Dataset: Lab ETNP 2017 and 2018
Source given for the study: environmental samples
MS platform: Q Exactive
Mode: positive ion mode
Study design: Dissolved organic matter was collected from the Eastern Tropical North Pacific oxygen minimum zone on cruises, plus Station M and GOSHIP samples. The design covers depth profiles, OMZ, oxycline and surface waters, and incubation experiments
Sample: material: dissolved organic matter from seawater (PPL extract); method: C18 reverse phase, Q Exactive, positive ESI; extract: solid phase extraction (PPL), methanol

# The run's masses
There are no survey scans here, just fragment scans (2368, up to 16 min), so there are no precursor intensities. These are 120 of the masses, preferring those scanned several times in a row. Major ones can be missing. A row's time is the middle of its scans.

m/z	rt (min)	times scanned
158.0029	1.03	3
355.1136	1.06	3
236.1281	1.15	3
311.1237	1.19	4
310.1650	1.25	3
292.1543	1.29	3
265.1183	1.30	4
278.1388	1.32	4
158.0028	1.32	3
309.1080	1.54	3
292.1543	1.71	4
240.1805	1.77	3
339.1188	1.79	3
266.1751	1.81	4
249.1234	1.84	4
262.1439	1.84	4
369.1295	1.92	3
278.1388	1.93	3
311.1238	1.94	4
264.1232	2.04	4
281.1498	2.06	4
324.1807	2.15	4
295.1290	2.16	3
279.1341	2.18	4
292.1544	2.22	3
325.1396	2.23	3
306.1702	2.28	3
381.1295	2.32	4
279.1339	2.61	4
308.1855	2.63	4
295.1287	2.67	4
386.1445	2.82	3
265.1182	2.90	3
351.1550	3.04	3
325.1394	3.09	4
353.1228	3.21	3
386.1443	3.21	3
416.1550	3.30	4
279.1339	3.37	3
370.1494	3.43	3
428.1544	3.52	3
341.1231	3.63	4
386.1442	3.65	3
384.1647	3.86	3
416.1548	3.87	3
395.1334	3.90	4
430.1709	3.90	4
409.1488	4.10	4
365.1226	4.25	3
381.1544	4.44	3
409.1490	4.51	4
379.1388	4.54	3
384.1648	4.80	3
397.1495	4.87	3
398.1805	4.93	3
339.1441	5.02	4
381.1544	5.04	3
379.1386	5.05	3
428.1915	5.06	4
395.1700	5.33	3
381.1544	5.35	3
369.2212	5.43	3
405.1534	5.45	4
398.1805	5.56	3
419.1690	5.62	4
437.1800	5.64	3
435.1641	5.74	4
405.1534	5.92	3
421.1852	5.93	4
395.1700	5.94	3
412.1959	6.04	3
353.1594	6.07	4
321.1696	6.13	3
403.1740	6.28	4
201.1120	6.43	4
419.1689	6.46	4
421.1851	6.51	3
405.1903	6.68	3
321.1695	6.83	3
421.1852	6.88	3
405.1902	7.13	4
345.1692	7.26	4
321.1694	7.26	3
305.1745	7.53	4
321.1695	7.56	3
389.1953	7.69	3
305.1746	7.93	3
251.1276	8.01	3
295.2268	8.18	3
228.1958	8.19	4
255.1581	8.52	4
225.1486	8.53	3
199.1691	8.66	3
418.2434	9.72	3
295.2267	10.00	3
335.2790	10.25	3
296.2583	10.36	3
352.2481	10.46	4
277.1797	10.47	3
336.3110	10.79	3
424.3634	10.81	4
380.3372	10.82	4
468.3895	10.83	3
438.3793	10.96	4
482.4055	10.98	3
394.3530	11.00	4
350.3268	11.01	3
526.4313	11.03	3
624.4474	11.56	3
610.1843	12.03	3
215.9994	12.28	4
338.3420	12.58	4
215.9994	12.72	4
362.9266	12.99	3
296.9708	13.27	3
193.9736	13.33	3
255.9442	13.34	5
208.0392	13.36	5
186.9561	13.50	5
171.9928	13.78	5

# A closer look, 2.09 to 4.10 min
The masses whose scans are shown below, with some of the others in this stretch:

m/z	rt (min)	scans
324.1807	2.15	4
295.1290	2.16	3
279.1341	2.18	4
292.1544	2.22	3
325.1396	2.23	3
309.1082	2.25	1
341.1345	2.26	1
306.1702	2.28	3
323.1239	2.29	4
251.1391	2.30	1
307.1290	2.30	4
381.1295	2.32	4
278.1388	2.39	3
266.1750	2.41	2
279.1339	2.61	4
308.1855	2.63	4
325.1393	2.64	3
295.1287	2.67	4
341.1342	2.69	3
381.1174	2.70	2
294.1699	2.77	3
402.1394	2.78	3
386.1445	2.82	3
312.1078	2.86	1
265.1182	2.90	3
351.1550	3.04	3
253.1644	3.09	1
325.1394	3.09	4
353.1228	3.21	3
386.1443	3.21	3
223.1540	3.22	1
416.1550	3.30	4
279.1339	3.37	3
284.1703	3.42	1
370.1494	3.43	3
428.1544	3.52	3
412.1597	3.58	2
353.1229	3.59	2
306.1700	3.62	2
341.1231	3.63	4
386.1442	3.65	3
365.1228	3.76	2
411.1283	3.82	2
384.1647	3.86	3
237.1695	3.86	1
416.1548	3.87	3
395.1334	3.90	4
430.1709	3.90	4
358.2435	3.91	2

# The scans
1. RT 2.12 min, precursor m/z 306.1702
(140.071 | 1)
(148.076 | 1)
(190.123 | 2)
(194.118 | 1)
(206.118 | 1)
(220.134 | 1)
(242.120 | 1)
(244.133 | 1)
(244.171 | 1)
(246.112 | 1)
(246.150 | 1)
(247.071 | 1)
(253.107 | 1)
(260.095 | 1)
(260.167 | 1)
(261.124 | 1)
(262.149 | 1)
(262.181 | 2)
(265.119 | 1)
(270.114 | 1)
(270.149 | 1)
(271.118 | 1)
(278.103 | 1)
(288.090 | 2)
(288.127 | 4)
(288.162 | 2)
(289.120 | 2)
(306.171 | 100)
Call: Losses from the precursor: 2 H2O to 270.149, CO2 to 262.181, C2H4O2 to 246.150. Best ion formula, uncertain: C17H24NO4+.

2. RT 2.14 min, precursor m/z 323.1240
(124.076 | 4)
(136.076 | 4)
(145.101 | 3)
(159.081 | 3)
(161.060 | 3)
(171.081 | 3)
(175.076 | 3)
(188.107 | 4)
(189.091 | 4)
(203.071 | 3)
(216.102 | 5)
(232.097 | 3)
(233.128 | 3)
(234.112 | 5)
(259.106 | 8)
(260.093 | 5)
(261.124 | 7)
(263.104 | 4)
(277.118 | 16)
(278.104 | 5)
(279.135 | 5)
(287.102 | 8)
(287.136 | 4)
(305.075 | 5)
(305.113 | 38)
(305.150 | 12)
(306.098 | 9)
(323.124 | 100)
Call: Ion formula C15H19N2O6+; adduct and structure open.

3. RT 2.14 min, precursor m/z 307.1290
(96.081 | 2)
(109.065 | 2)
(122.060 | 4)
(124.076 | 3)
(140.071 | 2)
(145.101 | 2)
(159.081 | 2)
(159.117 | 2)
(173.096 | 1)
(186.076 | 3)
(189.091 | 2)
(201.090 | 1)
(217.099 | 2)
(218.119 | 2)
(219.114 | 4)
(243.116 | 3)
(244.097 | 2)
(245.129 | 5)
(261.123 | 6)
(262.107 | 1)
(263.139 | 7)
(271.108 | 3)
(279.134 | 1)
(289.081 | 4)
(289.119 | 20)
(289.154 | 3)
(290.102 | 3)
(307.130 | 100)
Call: Ion formula C15H19N2O5+; adduct and structure open.

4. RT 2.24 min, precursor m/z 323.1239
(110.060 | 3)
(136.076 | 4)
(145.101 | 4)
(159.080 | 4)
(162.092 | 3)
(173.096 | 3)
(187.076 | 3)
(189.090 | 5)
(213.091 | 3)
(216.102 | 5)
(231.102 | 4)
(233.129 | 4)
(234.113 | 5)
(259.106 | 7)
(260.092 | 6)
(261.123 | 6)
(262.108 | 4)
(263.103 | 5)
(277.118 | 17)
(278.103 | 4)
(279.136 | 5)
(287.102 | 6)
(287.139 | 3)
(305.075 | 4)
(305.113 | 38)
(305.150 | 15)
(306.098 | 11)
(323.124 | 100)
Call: Peaks explained: 306.098 C15H16NO6+, 305.113 C15H17N2O5+, 277.118 C14H17N2O4+, 261.123 C14H17N2O3+. Ion formula C15H19N2O6+; adduct and structure open.

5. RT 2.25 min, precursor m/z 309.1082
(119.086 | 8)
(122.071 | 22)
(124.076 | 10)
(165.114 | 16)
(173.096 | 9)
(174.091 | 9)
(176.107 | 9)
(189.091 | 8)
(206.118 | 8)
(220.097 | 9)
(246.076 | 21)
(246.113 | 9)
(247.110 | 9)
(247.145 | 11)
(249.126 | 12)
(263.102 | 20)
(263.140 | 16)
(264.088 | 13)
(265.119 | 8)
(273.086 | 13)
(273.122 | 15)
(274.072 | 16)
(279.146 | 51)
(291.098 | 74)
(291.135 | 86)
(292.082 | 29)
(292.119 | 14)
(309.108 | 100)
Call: Losses from the precursor: NH3 to 292.082, H2O to 291.098, H2O + NH3 to 274.072, CH2O2 to 263.102. Ion formula C14H17N2O6+; adduct and structure open. This scan alone may not settle the call.

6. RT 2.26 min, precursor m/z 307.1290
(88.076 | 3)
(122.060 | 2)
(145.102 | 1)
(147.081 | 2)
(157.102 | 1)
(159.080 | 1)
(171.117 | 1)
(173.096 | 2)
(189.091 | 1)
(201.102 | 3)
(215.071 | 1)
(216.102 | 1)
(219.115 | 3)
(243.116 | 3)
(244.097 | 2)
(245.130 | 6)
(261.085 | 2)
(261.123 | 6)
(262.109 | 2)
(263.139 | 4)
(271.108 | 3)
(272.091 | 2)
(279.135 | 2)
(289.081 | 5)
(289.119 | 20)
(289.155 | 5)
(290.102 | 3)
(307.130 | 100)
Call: Ion formula C15H19N2O5+; adduct and structure open.

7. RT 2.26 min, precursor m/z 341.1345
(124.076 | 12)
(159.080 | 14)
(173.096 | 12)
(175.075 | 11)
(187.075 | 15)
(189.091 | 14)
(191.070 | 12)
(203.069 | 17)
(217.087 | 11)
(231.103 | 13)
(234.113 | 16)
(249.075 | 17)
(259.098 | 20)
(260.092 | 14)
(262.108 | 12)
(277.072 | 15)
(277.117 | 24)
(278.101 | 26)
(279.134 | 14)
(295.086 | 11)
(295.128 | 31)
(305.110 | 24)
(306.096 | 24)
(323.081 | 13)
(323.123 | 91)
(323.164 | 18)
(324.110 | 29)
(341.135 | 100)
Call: Ion formula C15H21N2O7+; adduct and structure open.

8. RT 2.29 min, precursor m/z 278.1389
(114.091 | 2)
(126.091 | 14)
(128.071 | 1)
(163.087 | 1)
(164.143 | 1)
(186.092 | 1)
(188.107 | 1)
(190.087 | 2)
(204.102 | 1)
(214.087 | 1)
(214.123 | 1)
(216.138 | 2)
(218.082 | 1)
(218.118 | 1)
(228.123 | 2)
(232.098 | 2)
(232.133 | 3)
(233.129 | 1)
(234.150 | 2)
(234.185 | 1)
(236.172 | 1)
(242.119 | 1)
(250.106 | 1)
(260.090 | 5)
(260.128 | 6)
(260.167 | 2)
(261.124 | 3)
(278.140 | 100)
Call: Ion formula C15H20NO4+; adduct and structure open.

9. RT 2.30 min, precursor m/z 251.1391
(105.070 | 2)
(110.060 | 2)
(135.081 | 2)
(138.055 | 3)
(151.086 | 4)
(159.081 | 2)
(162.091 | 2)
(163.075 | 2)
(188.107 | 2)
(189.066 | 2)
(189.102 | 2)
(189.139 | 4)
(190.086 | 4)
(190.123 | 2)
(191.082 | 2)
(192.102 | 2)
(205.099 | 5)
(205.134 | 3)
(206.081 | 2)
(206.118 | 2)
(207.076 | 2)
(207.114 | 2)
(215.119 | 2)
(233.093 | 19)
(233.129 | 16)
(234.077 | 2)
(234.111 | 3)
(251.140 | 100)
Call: Losses from the precursor: H2O to 233.129, CH3NO to 206.118, C2H7N to 206.081, CH2O2 to 205.134. Ion formula C13H19N2O3+; adduct and structure open.

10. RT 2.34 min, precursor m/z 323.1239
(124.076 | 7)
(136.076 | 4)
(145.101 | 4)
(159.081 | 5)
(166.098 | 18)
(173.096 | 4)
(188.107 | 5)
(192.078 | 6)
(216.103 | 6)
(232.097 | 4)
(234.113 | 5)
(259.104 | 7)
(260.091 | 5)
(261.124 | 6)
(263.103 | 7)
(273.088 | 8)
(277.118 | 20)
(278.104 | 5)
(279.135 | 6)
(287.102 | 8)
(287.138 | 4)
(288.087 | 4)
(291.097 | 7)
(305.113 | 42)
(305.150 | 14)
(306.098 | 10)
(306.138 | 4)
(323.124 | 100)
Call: Peaks explained: 306.098 C15H16NO6+, 305.113 C15H17N2O5+, 291.097 C14H15N2O5+, 277.118 C14H17N2O4+, 273.088 C14H13N2O4+, 124.076 C7H10NO+. Ion formula C15H19N2O6+; adduct and structure open.

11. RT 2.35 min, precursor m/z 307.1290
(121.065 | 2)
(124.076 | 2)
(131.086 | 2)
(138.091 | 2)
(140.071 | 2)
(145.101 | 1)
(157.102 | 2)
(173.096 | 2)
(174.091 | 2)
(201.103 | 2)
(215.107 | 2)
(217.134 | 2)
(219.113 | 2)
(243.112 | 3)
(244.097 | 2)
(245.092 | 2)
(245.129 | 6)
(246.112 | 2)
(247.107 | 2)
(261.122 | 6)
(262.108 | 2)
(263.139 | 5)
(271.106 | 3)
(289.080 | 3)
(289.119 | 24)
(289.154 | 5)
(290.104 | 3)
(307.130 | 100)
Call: Ion formula C15H19N2O5+; adduct and structure open.

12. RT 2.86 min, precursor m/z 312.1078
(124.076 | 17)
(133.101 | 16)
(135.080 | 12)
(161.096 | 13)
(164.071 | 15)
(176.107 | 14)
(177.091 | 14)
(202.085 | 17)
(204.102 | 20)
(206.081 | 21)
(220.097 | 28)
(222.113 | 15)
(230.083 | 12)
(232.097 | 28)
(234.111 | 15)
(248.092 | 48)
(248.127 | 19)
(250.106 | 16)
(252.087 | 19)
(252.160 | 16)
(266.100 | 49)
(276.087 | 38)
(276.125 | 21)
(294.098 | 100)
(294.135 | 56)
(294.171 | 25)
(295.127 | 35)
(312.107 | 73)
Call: Losses from the precursor: H2O to 294.098, 2 H2O to 276.087, C2H4O2 to 252.087, CH2O2 + H2O to 248.092. C14H18NO7+; most likely C14H17NO7 as [M+H]+. No structure assigned.

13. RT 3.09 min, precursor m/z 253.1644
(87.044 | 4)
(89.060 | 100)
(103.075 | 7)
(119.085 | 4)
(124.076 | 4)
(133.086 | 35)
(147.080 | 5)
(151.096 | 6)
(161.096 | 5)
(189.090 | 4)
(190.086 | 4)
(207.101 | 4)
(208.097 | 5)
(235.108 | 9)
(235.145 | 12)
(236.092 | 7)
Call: C11H25O6+; most likely C11H24O6 as [M+H]+. No structure assigned.

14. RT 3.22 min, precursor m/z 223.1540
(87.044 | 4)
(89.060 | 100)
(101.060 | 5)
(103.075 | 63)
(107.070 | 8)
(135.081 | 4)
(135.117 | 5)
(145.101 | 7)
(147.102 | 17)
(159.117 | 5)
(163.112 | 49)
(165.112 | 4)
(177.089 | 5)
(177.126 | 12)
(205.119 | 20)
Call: C10H23O5+; most likely C10H22O5 as [M+H]+. No structure assigned. Class: Organooxygen compounds.
Chance of each structure for C10H22O5 [M+H]+: CC(O)COC(C)COCCOCCO (in silico), p=8%; 2-[2-[2-(2-hydroxyethoxy)ethoxy]propoxy]propan-1-ol, CC(CO)OCC(C)OCCOCCO, p=5%; CC(O)COCC(C)OCCOCCO (in silico), p=4%; other, p=83%

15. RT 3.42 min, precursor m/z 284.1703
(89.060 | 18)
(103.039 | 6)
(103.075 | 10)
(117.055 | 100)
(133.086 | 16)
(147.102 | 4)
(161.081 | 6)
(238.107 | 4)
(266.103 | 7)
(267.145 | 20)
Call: C11H26NO7+; most likely C11H22O7 as [M+NH4]+. No structure assigned.

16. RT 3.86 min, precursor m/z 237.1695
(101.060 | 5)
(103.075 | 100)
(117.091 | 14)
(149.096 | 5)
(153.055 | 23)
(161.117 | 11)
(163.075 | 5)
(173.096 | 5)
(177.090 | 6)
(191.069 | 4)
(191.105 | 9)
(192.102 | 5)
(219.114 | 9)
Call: Assigned ions: 161.117 C8H17O3+, 149.096 C10H13O+, 117.091 C6H13O2+, 103.075 C5H11O2+. C11H25O5+; most likely C11H24O5 as [M+H]+. No structure assigned.

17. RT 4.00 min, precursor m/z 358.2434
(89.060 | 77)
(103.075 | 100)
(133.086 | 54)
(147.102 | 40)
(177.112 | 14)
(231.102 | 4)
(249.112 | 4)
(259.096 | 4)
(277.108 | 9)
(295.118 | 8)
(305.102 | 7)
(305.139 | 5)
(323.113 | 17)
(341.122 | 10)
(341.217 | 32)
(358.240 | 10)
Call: Losses from the precursor: NH3 to 341.217. Fragments: 133.086 C6H13O3+, 103.075 C5H11O2+, 89.060 C4H9O2+. Tentatively COCCOCCOCCOCCOCCOCCOCCO or a related isomer (C15H32O8, [M+NH4]+).
Chance of each structure for C15H32O8 [M+NH4]+: COCCOCCOCCOCCOCCOCCOCCO, p=40%; other, p=60%

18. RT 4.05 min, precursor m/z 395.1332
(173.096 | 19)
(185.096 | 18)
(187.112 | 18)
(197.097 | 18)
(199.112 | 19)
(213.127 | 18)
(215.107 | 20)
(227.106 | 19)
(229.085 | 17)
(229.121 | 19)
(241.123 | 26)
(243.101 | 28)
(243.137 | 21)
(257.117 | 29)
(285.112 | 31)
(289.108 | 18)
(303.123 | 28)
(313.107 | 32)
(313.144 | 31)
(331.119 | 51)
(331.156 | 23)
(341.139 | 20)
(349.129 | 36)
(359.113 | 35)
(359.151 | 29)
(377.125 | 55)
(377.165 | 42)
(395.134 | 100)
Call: Losses from the precursor: 2 H2O to 359.113. C19H23O9+; most likely C19H22O9 as [M+H]+. No structure assigned.

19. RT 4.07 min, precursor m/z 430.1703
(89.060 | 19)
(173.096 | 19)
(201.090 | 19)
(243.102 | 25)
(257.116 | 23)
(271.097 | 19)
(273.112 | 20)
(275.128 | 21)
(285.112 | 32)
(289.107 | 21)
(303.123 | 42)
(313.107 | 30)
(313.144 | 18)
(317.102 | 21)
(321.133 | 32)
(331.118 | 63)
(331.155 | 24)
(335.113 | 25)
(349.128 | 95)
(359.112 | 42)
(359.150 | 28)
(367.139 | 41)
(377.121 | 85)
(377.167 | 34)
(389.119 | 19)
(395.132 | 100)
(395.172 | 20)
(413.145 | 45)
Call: Losses from the precursor: NH3 to 413.145, H2O + NH3 to 395.132. C19H28NO10+; most likely C19H24O10 as [M+NH4]+. No structure assigned.

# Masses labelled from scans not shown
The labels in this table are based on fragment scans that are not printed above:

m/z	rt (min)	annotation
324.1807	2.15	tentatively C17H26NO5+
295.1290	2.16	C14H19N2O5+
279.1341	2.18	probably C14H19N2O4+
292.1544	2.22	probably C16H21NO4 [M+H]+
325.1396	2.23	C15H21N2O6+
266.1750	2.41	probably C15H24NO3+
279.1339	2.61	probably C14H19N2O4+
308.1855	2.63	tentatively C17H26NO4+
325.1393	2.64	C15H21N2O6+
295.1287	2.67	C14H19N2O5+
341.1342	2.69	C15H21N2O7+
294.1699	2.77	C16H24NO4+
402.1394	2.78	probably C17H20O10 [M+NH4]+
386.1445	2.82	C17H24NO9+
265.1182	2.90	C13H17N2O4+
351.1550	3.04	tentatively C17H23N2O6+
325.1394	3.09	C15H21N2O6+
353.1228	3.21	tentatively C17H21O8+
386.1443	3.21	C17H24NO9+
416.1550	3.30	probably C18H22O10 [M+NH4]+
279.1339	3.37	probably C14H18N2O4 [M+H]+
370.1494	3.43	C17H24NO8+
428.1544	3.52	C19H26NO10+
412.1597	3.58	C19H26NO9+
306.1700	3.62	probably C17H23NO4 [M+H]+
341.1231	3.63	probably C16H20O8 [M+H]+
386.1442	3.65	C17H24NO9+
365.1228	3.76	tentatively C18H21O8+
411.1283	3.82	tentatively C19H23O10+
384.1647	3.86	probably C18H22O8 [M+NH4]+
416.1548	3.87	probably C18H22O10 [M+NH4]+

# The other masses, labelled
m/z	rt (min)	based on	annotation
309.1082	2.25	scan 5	probably C14H17N2O6+
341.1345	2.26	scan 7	C15H21N2O7+
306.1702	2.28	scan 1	tentatively C17H24NO4+
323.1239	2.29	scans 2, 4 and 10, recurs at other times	C15H19N2O6+ (perhaps background, or a peak's tail)
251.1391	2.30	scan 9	C13H19N2O3+
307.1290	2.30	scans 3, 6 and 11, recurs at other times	C15H19N2O5+ (perhaps background, or a peak's tail)
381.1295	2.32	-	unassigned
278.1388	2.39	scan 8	C15H20NO4+
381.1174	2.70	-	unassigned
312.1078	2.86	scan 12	probably C14H17NO7 [M+H]+
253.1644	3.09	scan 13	probably C11H24O6 [M+H]+
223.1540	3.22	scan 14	probably C10H22O5 [M+H]+
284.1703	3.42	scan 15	probably C11H22O7 [M+NH4]+, in a PEG-type series, so probably a contaminant
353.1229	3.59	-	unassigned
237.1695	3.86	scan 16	probably C11H24O5 [M+H]+
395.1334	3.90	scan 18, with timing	probably [M+H-H2O]+ of the molecule that gives 430.1709 (C19H24O10)
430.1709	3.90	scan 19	probably C19H24O10 [M+NH4]+
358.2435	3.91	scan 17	tentatively COCCOCCOCCOCCOCCOCCOCCO or an isomer, C15H32O8 [M+NH4]+, usually a lab contaminant

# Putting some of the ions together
- At 3.90 min, 2 masses probably come from one molecule, C19H24O10: 430.1709 [M+NH4]+ and 395.1334 [M+H-H2O]+.